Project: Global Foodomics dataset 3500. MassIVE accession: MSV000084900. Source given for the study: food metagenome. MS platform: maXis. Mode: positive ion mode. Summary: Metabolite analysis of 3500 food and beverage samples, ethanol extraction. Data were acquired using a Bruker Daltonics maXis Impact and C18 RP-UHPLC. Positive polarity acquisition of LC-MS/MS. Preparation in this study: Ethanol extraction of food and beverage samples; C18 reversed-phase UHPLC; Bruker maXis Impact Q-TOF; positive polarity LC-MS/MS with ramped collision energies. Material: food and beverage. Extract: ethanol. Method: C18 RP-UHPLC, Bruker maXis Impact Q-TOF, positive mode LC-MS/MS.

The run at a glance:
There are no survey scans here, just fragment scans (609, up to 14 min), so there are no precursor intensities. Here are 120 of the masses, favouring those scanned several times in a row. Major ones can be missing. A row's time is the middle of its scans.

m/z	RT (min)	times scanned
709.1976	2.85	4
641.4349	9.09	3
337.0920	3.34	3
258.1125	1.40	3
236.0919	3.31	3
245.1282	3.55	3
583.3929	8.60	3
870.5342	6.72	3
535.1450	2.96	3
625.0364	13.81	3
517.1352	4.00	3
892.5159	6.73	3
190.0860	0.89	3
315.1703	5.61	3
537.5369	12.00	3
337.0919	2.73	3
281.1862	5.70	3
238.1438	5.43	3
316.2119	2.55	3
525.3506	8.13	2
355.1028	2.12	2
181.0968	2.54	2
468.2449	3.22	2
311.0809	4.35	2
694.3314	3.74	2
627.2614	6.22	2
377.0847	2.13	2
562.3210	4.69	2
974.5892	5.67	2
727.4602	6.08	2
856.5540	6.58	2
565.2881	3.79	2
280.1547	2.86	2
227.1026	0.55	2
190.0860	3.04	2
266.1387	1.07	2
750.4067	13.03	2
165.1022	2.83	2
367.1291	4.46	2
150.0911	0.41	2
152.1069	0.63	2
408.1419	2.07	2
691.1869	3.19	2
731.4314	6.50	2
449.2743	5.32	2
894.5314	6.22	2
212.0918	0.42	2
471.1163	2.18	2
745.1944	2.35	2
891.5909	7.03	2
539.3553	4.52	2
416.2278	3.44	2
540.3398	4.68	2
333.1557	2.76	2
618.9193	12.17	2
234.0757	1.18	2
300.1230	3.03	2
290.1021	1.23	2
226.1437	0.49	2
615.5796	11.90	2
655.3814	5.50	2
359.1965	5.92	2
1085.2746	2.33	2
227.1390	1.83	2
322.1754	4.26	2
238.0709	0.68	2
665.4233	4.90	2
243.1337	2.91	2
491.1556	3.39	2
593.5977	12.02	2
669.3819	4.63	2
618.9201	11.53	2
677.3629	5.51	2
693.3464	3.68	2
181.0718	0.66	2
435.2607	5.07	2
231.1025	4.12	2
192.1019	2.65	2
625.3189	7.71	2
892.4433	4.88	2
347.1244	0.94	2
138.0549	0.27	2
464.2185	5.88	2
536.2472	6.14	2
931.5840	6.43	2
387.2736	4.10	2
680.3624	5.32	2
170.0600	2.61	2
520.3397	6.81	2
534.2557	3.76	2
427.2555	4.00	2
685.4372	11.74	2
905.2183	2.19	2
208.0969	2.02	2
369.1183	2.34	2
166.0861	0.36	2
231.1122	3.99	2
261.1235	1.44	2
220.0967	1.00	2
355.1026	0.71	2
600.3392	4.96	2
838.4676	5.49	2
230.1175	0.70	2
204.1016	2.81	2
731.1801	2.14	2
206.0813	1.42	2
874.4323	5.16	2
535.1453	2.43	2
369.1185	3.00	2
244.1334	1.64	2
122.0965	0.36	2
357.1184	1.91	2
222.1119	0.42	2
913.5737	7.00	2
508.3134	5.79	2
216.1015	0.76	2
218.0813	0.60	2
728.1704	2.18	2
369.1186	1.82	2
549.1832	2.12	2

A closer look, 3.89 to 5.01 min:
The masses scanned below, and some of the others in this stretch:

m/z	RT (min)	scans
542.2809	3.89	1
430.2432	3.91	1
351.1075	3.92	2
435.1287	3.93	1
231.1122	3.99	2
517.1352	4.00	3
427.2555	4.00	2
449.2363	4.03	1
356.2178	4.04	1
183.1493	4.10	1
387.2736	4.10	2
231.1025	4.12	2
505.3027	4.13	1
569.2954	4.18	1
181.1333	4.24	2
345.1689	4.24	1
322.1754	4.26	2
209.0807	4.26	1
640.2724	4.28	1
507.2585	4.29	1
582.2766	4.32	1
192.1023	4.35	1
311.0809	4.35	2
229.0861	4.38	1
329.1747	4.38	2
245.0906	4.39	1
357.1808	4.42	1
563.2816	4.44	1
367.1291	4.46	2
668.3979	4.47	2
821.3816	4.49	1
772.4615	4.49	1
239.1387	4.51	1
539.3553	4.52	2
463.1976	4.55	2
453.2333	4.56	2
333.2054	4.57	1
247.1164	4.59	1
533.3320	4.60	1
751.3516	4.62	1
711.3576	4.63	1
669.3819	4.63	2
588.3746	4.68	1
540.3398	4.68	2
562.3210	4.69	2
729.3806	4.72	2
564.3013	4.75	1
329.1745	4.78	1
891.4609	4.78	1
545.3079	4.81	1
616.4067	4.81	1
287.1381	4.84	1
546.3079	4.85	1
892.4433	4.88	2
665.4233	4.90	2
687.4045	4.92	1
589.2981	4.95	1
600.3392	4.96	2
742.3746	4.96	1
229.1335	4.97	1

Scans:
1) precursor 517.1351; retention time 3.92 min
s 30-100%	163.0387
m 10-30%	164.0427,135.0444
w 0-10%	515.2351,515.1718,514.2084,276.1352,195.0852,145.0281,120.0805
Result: [M+H]+ of C25H24O12; probably Isochlorogenic acid A, O=C(C=Cc1ccc(O)c(O)c1)OC1CC(O)(C(=O)O)CC(OC(=O)C=Cc2ccc(O)c(O)c2)C1O or a near isomer. A better scan would help confirm this. (p = 0.86).
Possible structures for C25H24O12 [M+H]+ (probability): Isochlorogenic acid A, O=C(C=Cc1ccc(O)c(O)c1)OC1CC(O)(C(=O)O)CC(OC(=O)C=Cc2ccc(O)c(O)c2)C1O 0.34 | 3,4-di-O-caffeoylquinic acid, O=C(C=Cc1ccc(O)c(O)c1)OC1CC(O)(C(=O)O)CC(O)C1OC(=O)C=Cc1ccc(O)c(O)c1 0.14 | Cynarin, O=C(C=Cc1ccc(O)c(O)c1)OC1CC(OC(=O)C=Cc2ccc(O)c(O)c2)(C(=O)O)CC(O)C1O 0.10 | 1,4-Dicaffeoylquinic acid, O=C(C=Cc1ccc(O)c(O)c1)OC1C(O)CC(OC(=O)C=Cc2ccc(O)c(O)c2)(C(=O)O)CC1O 0.05 | not listed 0.37
Assigned peaks: 135.0444 = C8H7O2+ | 145.0281 = C9H5O2+ | 163.0387 = C9H7O3+

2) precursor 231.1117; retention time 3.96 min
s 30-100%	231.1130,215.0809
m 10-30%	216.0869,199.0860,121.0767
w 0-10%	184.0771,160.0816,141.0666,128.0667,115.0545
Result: Mass differences fit CH4O to 199.0860. Small ions: 115.0545 C9H7+.

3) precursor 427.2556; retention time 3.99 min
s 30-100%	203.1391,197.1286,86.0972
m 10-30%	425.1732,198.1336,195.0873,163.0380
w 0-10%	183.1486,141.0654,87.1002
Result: C20H35N4O6+; most likely C20H34N4O6 as [M+H]+. No structure assigned. (p = 0.78).
Possible structures for C20H34N4O6 [M+H]+ (probability): CC(C)CC(NC(=O)C(CC(C)C)NC(=O)C1CCC(=O)N1)C(=O)NC(C)C(=O)O (in silico) 0.07 | CCC(C)C(NC(=O)C1CCC(=O)N1)C(=O)NC(C(=O)NC(C)C(=O)O)C(C)CC (in silico) 0.05 | CCC(C)C(NC(=O)C1CCC(=O)N1)C(=O)NC(CC(C)C)C(=O)NC(C)C(=O)O (in silico) 0.03 | not listed 0.85
Assigned peaks: 86.0972 = C5H12N+ | 141.0654 = C6H9N2O2+ | 183.1486 = C10H19N2O+ | 195.0873 = C8H11N4O2+ | 197.1286 = C10H17N2O2+ | 203.1391 = C9H19N2O3+

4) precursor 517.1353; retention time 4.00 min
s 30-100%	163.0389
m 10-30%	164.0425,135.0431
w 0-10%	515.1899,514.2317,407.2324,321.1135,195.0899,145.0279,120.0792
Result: C25H25O12+; most likely C25H24O12 as [M+H]+. No structure assigned. (p = 0.78).
Possible structures for C25H24O12 [M+H]+ (probability): Isochlorogenic acid A, O=C(C=Cc1ccc(O)c(O)c1)OC1CC(O)(C(=O)O)CC(OC(=O)C=Cc2ccc(O)c(O)c2)C1O 0.10 | 3,4-di-O-caffeoylquinic acid, O=C(C=Cc1ccc(O)c(O)c1)OC1CC(O)(C(=O)O)CC(O)C1OC(=O)C=Cc1ccc(O)c(O)c1 0.08 | O=C(C=Cc1ccc(O)c(O)c1)OC1CCC(OC(=O)C=Cc2ccc(O)c(O)c2)(C(=O)O)C(O)C1O 0.06 | Cynarin, O=C(C=Cc1ccc(O)c(O)c1)OC1CC(OC(=O)C=Cc2ccc(O)c(O)c2)(C(=O)O)CC(O)C1O 0.06 | O=C(C=Cc1ccc(O)c(O)c1)OC1CC(O)(C(=O)O)CC(O)C1OC(=O)C=Cc1cc(O)cc(O)c1 0.03 | not listed 0.67
Assigned peaks: 135.0431 = C8H7O2+ | 145.0279 = C9H5O2+ | 163.0389 = C9H7O3+

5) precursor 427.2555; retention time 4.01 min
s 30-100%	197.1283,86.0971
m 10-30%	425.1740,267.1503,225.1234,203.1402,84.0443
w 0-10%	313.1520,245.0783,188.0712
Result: C20H35N4O6+; most likely C20H34N4O6 as [M+H]+. No structure assigned. (p = 0.79).
Possible structures for C20H34N4O6 [M+H]+ (probability): CC(C)CC(NC(=O)C(CC(C)C)NC(=O)C1CCC(=O)N1)C(=O)NC(C)C(=O)O (in silico) 0.07 | CCC(C)C(NC(=O)C1CCC(=O)N1)C(=O)NC(C(=O)NC(C)C(=O)O)C(C)CC (in silico) 0.05 | CCC(C)C(NC(=O)C1CCC(=O)N1)C(=O)NC(CC(C)C)C(=O)NC(C)C(=O)O (in silico) 0.03 | not listed 0.85
Assigned peaks: 84.0443 = C4H6NO+ | 86.0971 = C5H12N+ | 188.0712 = C11H10NO2+ | 197.1283 = C10H17N2O2+ | 225.1234 = C11H17N2O3+

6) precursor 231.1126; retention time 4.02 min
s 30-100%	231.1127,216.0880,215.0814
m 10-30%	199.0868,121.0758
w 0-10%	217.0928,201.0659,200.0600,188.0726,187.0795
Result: C13H15N2O2+; most likely C13H14N2O2 as [M+H]+. No structure assigned. (p = 0.85).
Possible structures for C13H14N2O2 [M+H]+ (probability): 2-methoxy-4-[(E)-2-(5-methyl-1H-pyrazol-3-yl)ethenyl]phenol, COc1cc(C=Cc2cc(C)[nH]n2)ccc1O 0.08 | 3-methoxy-4-[(E)-2-(5-methyl-1H-pyrazol-3-yl)ethenyl]phenol, COc1cc(O)ccc1C=Cc1cc(C)[nH]n1 0.05 | 2-methoxy-5-[2-(5-methyl-1H-pyrazol-3-yl)ethenyl]phenol, COc1ccc(C=Cc2cc(C)[nH]n2)cc1O 0.04 | not listed 0.83
Assigned peaks: 121.0758 = C7H9N2+ (loss of C6H6O2) | 199.0868 = C12H11N2O+ (loss of CH4O) | 215.0814 = C12H11N2O2+ (loss of CH4) | 231.1127 = C13H15N2O2+ precursor

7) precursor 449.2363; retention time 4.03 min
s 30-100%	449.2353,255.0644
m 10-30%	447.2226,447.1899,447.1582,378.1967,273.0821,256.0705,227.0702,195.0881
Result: Comes out with scan 3, and the two masses fit one molecule, C20H34N4O6, as [M+H]+ there and [M+Na]+ here. That would make the ion C20H34N4NaO6+.

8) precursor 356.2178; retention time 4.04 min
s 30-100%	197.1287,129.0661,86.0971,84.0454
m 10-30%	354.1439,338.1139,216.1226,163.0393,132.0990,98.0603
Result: C17H30N3O5+; most likely C17H29N3O5 as [M+H]+. No structure assigned. (p = 0.80).
Assigned peaks: 86.0971 = C5H12N+ | 98.0603 = C5H8NO+ | 129.0661 = C5H9N2O2+ | 163.0393 = C9H7O3+ | 197.1287 = C10H17N2O2+ (loss of C7H13NO3) | 216.1226 = C10H18NO4+ (loss of C7H12N2O)

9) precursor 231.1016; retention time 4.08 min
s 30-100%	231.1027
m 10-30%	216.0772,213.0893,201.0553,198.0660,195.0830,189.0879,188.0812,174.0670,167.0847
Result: Ion formula probably C14H15O3+. A better scan would help confirm this. (p = 0.89).
Assigned peaks: 167.0847 = C13H11+ (loss of CH2O2 + H2O) | 174.0670 = C11H10O2+• | 201.0553 = C12H9O3+ (loss of C2H6) | 216.0772 = C13H12O3+• | 231.1027 = C14H15O3+ precursor

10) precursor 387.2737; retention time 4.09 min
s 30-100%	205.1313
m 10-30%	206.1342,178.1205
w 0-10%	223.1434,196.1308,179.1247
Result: The ion is C20H36N4NaO2+. (p = 0.98).
Assigned peaks: 178.1205 = C9H17NNaO+ | 205.1313 = C10H18N2NaO+ (loss of C10H18N2O)

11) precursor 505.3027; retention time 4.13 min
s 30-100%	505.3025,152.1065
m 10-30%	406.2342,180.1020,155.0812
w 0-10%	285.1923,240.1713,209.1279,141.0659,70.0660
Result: C26H41N4O6+; most likely C26H40N4O6 as [M+H]+. No structure assigned. A better scan would help confirm this. (p = 0.76).
Assigned peaks: 70.0660 = C4H8N+ | 141.0659 = C6H9N2O2+ | 152.1065 = C9H14NO+ | 155.0812 = C7H11N2O2+ | 180.1020 = C10H14NO2+ | 209.1279 = C11H17N2O2+ | 240.1713 = C12H22N3O2+ | 285.1923 = C13H25N4O3+ | 406.2342 = C21H32N3O5+ (loss of C5H9NO) | 505.3025 = C26H41N4O6+ precursor

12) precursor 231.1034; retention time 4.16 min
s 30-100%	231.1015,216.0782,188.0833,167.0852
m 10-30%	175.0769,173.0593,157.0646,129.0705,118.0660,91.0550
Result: The ion is C14H15O3+. (p = 0.91).
Assigned peaks: 91.0550 = C7H7+ (loss of C7H8O3) | 129.0705 = C10H9+ (loss of C4H6O3) | 157.0646 = C11H9O+ (loss of C3H6O2) | 167.0852 = C13H11+ (loss of CH2O2 + H2O) | 173.0593 = C11H9O2+ (loss of C3H6O) | 188.0833 = C12H12O2+• | 216.0782 = C13H12O3+•

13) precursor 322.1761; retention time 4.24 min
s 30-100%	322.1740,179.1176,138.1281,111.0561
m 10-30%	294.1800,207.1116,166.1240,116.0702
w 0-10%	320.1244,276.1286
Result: C16H24N3O4+; most likely C16H23N3O4 as [M+H]+. No structure assigned. (p = 0.84).
Assigned peaks: 111.0561 = C5H7N2O+ | 116.0702 = C5H10NO2+ | 138.1281 = C9H16N+ (loss of C7H8N2O4) | 179.1176 = C10H15N2O+ (loss of C6H9NO3) | 322.1740 = C16H24N3O4+ precursor

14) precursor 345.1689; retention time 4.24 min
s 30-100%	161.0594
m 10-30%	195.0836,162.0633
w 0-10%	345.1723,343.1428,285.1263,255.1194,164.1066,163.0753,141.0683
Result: Ion formula probably C20H25O5+. A better scan would help confirm this. (p = 0.79).
Assigned peaks: 161.0594 = C10H9O2+ (loss of C10H16O3) | 163.0753 = C10H11O2+ (loss of C10H14O3) | 345.1723 = C20H25O5+ precursor

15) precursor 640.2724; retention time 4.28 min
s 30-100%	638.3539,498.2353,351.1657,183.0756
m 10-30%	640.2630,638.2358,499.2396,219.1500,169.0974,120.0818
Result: Small ions: 169.0974 C8H13N2O2+.

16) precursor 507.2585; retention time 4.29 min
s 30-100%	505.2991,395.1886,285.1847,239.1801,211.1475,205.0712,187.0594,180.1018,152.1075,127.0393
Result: C27H39O9+; most likely C27H38O9 as [M+H]+. No structure assigned. (p = 0.72).
Assigned peaks: 127.0393 = C6H7O3+ | 187.0594 = C8H11O5+ | 205.0712 = C8H13O6+ | 211.1475 = C16H19+ | 239.1801 = C18H23+ | 285.1847 = C19H25O2+

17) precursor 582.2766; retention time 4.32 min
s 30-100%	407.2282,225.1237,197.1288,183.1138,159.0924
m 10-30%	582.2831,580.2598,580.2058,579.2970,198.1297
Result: Unassigned.

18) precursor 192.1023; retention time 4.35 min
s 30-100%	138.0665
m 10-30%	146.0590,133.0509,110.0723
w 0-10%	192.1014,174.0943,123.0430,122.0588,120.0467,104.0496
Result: Ion formula probably C11H14NO2+. The call may need more than this one scan. (p = 0.84).
Assigned peaks: 104.0496 = C7H6N+ (loss of C4H8O2) | 138.0665 = C8H10O2+• | 146.0590 = C9H8NO+ (loss of C2H6O) | 192.1014 = C11H14NO2+ precursor

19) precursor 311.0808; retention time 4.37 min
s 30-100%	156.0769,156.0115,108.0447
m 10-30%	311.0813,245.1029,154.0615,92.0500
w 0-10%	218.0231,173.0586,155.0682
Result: Likely Sulfadimethoxine, COc1cc(NS(=O)(=O)c2ccc(N)cc2)nc(OC)n1 (C12H14N4O4S, [M+H]+). (p = 0.79).
Possible structures for C12H14N4O4S [M+H]+ (probability): Sulfadimethoxine, COc1cc(NS(=O)(=O)c2ccc(N)cc2)nc(OC)n1 0.79 | sulphamoprine, COc1cc(OC)nc(NS(=O)(=O)c2ccc(N)cc2)n1 0.09 | Sulfadoxine, COc1ncnc(NS(=O)(=O)c2ccc(N)cc2)c1OC 0.05 | not listed 0.07
Assigned peaks: 92.0500 = C6H6N+ | 108.0447 = C6H6NO+ | 154.0615 = C6H8N3O2+ (loss of C6H7NO2S) | 156.0115 = C6H6NO2S+ (loss of C6H9N3O2) | 156.0769 = C6H10N3O2+ (loss of C6H5NO2S) | 218.0231 = C6H8N3O4S+ (loss of C6H7N) | 245.1029 = C12H13N4O2+ (loss of H2O2S) | 311.0813 = C12H15N4O4S+ precursor

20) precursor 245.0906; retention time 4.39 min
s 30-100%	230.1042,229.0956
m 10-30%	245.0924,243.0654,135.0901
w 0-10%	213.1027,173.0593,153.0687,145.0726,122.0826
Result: No annotation.

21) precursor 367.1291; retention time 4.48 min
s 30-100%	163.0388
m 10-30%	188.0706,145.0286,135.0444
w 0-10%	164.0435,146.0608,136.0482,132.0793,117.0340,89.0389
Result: [M+H]+ of C20H18N2O5. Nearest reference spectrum N-Caffeoyltryptophan, O=C(C=Cc1ccc(O)c(O)c1)NC(Cc1c[nH]c2ccccc12)C(=O)O; the fit is partial, so an isomer is as likely.
Assigned peaks: 89.0389 = C7H5+ | 117.0340 = C8H5O+ | 135.0444 = C8H7O2+ | 145.0286 = C9H5O2+ | 146.0608 = C9H8NO+ | 163.0388 = C9H7O3+ | 188.0706 = C11H10NO2+ (loss of C9H9NO3)

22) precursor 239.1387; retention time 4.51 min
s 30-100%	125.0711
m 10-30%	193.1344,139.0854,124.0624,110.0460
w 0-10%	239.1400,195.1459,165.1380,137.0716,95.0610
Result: Ion formula probably C12H19N2O3+. (p = 0.71).
Assigned peaks: 95.0610 = C5H7N2+ (loss of C7H12O3) | 124.0624 = C6H8N2O+• | 125.0711 = C6H9N2O+ (loss of C6H10O2) | 137.0716 = C7H9N2O+ (loss of C5H10O2) | 165.1380 = C10H17N2+ (loss of C2H2O3) | 193.1344 = C11H17N2O+ (loss of CH2O2) | 239.1400 = C12H19N2O3+ precursor

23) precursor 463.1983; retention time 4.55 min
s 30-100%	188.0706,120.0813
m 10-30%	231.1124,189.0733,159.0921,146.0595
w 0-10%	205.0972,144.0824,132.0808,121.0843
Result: The ion is C25H27N4O5+. (p = 0.96).
Assigned peaks: 120.0813 = C8H10N+ | 132.0808 = C9H10N+ | 146.0595 = C9H8NO+ | 159.0921 = C10H11N2+ | 188.0706 = C11H10NO2+ | 205.0972 = C11H13N2O2+ | 231.1124 = C13H15N2O2+

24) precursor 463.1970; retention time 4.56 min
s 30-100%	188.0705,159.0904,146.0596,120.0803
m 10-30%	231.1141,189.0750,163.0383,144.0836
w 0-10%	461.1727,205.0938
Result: C25H27N4O5+; most likely C25H26N4O5 as [M+H]+. No structure assigned. (p = 0.87).
Possible structures for C25H26N4O5 [M+H]+ (probability): O=C1CCC(C(=O)NC(Cc2ccccc2)C(=O)NC(Cc2c[nH]c3ccccc23)C(=O)O)N1 (in silico) 0.18 | O=C(CCC1NC(=O)C(Cc2ccccc2)NC1=O)NC(Cc1c[nH]c2ccccc12)C(=O)O 0.10 | not listed 0.72
Assigned peaks: 120.0803 = C8H10N+ | 146.0596 = C9H8NO+ | 163.0383 = C9H7O3+ | 188.0705 = C11H10NO2+ | 205.0938 = C6H13N4O4+

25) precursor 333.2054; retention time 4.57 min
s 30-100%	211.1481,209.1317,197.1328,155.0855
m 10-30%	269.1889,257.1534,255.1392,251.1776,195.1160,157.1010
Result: C20H29O4+; most likely C20H28O4 as [M+H]+. No structure assigned. (p = 0.79).
Possible structures for C20H28O4 [M+H]+ (probability): CC(C)(O)c1ccc2c(c1)C(O)CC1C(C)(C(=O)O)CCCC21C 0.15 | CC12CCC3C(C(C(=O)O)C=C4CC(O)CCC43C)C1CCC2=O 0.04 | not listed 0.81
Assigned peaks: 155.0855 = C12H11+ (loss of C8H18O4) | 157.1010 = C12H13+ (loss of C8H16O4) | 197.1328 = C15H17+ (loss of C5H12O4) | 211.1481 = C16H19+ (loss of C4H10O4) | 257.1534 = C17H21O2+ (loss of C3H8O2) | 269.1889 = C19H25O+ (loss of CH2O2 + H2O)

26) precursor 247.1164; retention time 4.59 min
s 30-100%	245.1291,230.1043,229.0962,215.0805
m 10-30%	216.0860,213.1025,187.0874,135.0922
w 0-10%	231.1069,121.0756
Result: Small ions: 135.0922 C8H11N2+, 121.0756 C7H9N2+.

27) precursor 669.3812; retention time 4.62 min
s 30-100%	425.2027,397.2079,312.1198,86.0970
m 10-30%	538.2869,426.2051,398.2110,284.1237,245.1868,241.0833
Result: C31H53N6O10+; most likely C31H52N6O10 as [M+H]+. No structure assigned. (p = 0.77).
Assigned peaks: 86.0970 = C5H12N+ | 241.0833 = C11H9N6O+ | 245.1868 = C12H25N2O3+ | 284.1237 = C12H18N3O5+ | 312.1198 = C13H18N3O6+ | 425.2027 = C19H29N4O7+ | 538.2869 = C25H40N5O8+ (loss of C6H13NO2)

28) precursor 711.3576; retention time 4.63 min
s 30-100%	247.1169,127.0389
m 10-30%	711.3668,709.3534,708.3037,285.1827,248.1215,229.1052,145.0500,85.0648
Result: Small ions: 127.0389 C6H7O3+, 85.0648 C5H9O+.

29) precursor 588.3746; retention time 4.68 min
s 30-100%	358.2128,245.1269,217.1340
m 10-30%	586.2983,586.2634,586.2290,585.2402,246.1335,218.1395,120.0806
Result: Ion formula probably C31H50N5O6+. (p = 0.59).
Possible structures for C31H49N5O6 [M+H]+ (probability): CC(C)CC(N)C(=O)NC(CC(C)C)C(=O)N1CCCC1C(=O)NC(Cc1ccccc1)C(=O)NC(C(=O)O)C(C)C (in silico) 0.05 | CCC(C)C(NC(=O)C(NC(=O)C1CCCN1C(=O)C(N)Cc1ccccc1)C(C)CC)C(=O)NC(C(=O)O)C(C)C 0.03 | CCC(C)C(N)C(=O)NC(C(=O)N1CCCC1C(=O)NC(Cc1ccccc1)C(=O)NC(C(=O)O)C(C)CC)C(C)C (in silico) 0.03 | not listed 0.89
Assigned peaks: 120.0806 = C8H10N+ | 217.1340 = C13H17N2O+ | 245.1269 = C12H15N5O+• | 246.1335 = C11H20NO5+ | 358.2128 = C20H28N3O3+

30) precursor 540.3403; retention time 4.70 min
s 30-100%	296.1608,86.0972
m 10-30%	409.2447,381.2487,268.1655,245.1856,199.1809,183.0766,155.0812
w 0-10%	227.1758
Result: C26H46N5O7+; most likely C26H45N5O7 as [M+H]+. No structure assigned. (p = 0.90). Likely class: Polypeptides.
Assigned peaks: 86.0972 = C5H12N+ | 155.0812 = C7H11N2O2+ | 183.0766 = C8H11N2O3+ | 199.1809 = C11H23N2O+ | 227.1758 = C12H23N2O2+ | 245.1856 = C12H25N2O3+ | 268.1655 = C13H22N3O3+ | 296.1608 = C14H22N3O4+ | 381.2487 = C19H33N4O4+ (loss of C7H13NO3) | 409.2447 = C20H33N4O5+ (loss of C6H13NO2)

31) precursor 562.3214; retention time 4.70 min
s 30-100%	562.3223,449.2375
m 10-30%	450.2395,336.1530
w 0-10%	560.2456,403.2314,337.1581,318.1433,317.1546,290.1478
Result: Appears at about the same time as scan 30, and together they fit one molecule, C26H45N5O7, as [M+H]+ there and [M+Na]+ here. That would make the ion C26H45N5NaO7+.
Assigned peaks: 290.1478 = C13H21N3NaO3+ | 336.1530 = C14H23N3NaO5+ | 403.2314 = C19H32N4NaO4+ (loss of C7H13NO3) | 449.2375 = C20H34N4NaO6+ (loss of C6H11NO) | 562.3223 = C26H45N5NaO7+ precursor

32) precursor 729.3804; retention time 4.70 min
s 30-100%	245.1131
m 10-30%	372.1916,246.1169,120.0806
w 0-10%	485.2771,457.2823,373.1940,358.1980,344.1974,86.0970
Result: C36H53N6O10+; most likely C36H52N6O10 as [M+H]+. No structure assigned. (p = 0.75).
Assigned peaks: 86.0970 = C5H12N+ | 120.0806 = C8H10N+ | 245.1131 = C10H17N2O5+ | 358.1980 = C16H28N3O6+ | 372.1916 = C20H26N3O4+

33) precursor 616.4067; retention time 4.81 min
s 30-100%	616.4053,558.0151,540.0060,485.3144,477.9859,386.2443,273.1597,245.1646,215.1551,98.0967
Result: Small ions: 98.0967 C6H12N+.

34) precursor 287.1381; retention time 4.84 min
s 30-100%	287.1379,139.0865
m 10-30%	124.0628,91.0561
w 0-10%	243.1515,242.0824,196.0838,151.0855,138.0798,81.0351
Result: Small ions: 139.0865 C7H11N2O+. Candidate ion formulas, none certain: C16H19N2O3+, score 0.40.

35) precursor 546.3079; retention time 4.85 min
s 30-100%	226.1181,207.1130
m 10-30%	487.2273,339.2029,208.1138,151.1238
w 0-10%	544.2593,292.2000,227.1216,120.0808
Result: Ion formula probably C27H48NO8S+. A better scan would help confirm this. Much of the strong signal is not assigned to this ion.

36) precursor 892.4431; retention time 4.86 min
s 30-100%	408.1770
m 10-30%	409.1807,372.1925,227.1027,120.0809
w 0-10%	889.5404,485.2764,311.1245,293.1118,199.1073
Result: C45H62N7O12+; most likely C45H61N7O12 as [M+H]+. No structure assigned. (p = 0.77).
Assigned peaks: 120.0809 = C8H10N+ | 199.1073 = C9H15N2O3+ | 227.1027 = C10H15N2O4+ | 485.2764 = C26H37N4O5+

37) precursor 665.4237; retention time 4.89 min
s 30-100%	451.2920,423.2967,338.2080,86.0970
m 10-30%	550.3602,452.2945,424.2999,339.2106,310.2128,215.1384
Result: C33H57N6O8+; most likely C33H56N6O8 as [M+H]+. No structure assigned. (p = 0.97).
Assigned peaks: 86.0970 = C5H12N+ | 215.1384 = C10H19N2O3+ | 310.2128 = C16H28N3O3+ | 338.2080 = C17H28N3O4+ | 451.2920 = C23H39N4O5+ | 550.3602 = C28H48N5O6+ (loss of C5H9NO2)

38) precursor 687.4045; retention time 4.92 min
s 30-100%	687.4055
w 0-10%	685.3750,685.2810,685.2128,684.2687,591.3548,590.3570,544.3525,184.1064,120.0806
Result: Comes out with scan 37, and together they fit one molecule, C33H56N6O8, as [M+H]+ there and [M+Na]+ here. That would make the ion C33H56N6NaO8+.
Assigned peaks: 120.0806 = C8H10N+ | 687.4055 = C33H56N6NaO8+ precursor

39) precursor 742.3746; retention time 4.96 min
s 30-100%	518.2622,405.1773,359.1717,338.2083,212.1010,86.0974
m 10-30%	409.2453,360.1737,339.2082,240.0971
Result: No confident match or formula.

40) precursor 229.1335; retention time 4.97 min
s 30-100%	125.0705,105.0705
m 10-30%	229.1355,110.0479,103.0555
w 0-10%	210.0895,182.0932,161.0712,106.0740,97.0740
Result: Ion formula probably C14H17N2O+. The call may need more than this one scan. (p = 0.84).
Assigned peaks: 105.0705 = C8H9+ (loss of C6H8N2O) | 110.0479 = C5H6N2O+• | 125.0705 = C6H9N2O+ (loss of C8H8) | 161.0712 = C9H9N2O+ (loss of C5H8) | 229.1355 = C14H17N2O+ precursor

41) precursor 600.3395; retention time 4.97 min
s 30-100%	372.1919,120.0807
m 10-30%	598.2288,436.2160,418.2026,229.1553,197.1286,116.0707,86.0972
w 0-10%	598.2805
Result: C31H46N5O7+; most likely C31H45N5O7 as [M+H]+. No structure assigned. (p = 0.94).
Possible structures for C31H45N5O7 [M+H]+ (probability): CCC(C)C(NC(=O)C(Cc1ccccc1)NC(=O)C(CC(C)C)NC(=O)C1CCC(=O)N1)C(=O)N1CCCC1C(=O)O (in silico) 0.09 | CCC(C)C(NC(=O)C1CCC(=O)N1)C(=O)NC(Cc1ccccc1)C(=O)NC(C(=O)N1CCCC1C(=O)O)C(C)CC (in silico) 0.07 | not listed 0.84
Assigned peaks: 86.0972 = C5H12N+ | 116.0707 = C5H10NO2+ | 120.0807 = C8H10N+ | 197.1286 = C10H17N2O2+ | 229.1553 = C11H21N2O3+ | 372.1919 = C20H26N3O4+ | 436.2160 = C29H28N2O2+•

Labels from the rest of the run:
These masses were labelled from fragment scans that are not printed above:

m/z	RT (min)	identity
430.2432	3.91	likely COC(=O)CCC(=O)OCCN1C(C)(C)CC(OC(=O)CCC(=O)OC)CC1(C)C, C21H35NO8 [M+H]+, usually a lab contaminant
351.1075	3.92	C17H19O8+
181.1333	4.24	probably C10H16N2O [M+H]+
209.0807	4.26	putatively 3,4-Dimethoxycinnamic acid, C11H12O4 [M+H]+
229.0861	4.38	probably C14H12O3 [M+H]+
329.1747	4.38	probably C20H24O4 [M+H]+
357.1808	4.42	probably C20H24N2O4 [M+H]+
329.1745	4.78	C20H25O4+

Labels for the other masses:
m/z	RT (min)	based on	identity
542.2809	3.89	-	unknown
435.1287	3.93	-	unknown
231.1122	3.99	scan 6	probably C13H14N2O2 [M+H]+
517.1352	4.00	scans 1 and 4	likely Isochlorogenic acid A or an isomer, C25H24O12 [M+H]+
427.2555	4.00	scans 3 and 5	probably C20H34N4O6 [M+H]+
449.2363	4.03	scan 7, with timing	probably [M+Na]+ of the molecule that gives 427.2555 (C20H34N4O6)
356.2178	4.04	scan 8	probably C17H29N3O5 [M+H]+
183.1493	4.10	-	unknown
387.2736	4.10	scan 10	C20H36N4NaO2+
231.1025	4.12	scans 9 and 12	tentatively C14H15O3+
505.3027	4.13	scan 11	probably C26H40N4O6 [M+H]+
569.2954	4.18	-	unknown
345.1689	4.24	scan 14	tentatively C20H25O5+
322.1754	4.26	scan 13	probably C16H23N3O4 [M+H]+
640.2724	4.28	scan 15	unknown
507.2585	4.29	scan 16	probably C27H38O9 [M+H]+
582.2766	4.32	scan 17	unknown
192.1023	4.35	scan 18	tentatively C11H14NO2+
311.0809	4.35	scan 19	likely Sulfadimethoxine, C12H14N4O4S [M+H]+, often an added standard
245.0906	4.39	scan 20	unknown
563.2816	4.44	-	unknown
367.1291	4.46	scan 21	tentatively N-Caffeoyltryptophan or an isomer, C20H18N2O5 [M+H]+
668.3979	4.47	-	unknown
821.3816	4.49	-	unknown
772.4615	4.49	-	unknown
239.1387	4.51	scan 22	tentatively C12H19N2O3+
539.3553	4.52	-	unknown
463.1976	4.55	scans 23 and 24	probably C25H26N4O5 [M+H]+
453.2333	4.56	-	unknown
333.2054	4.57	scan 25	probably C20H28O4 [M+H]+
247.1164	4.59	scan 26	unknown
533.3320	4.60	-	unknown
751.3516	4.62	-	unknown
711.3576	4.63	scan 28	unknown
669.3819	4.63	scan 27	probably C31H52N6O10 [M+H]+
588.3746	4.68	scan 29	tentatively C31H50N5O6+
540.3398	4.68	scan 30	probably C26H45N5O7 [M+H]+
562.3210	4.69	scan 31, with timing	probably [M+Na]+ of the molecule that gives 540.3398 (C26H45N5O7)
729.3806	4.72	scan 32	probably C36H52N6O10 [M+H]+
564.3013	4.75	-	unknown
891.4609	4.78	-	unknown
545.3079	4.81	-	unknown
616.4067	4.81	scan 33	unknown
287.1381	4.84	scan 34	unknown
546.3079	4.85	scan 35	tentatively C27H48NO8S+ (the spectrum may be mixed)
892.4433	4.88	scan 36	probably C45H61N7O12 [M+H]+
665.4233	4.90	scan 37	probably C33H56N6O8 [M+H]+
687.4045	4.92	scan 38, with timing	probably [M+Na]+ of the molecule that gives 665.4233 (C33H56N6O8)
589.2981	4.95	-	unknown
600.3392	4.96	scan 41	probably C31H45N5O7 [M+H]+
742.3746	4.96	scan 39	unknown
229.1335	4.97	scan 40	tentatively C14H17N2O+

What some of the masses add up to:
- At 4.00 min, 2 masses probably come from one molecule, C20H34N4O6: 427.2555 [M+H]+ and 449.2363 [M+Na]+.
- At 4.68 min, 2 masses probably come from one molecule, C26H45N5O7: 540.3398 [M+H]+ and 562.3210 [M+Na]+.
- At 4.90 min, 2 masses probably come from one molecule, C33H56N6O8: 665.4233 [M+H]+ and 687.4045 [M+Na]+.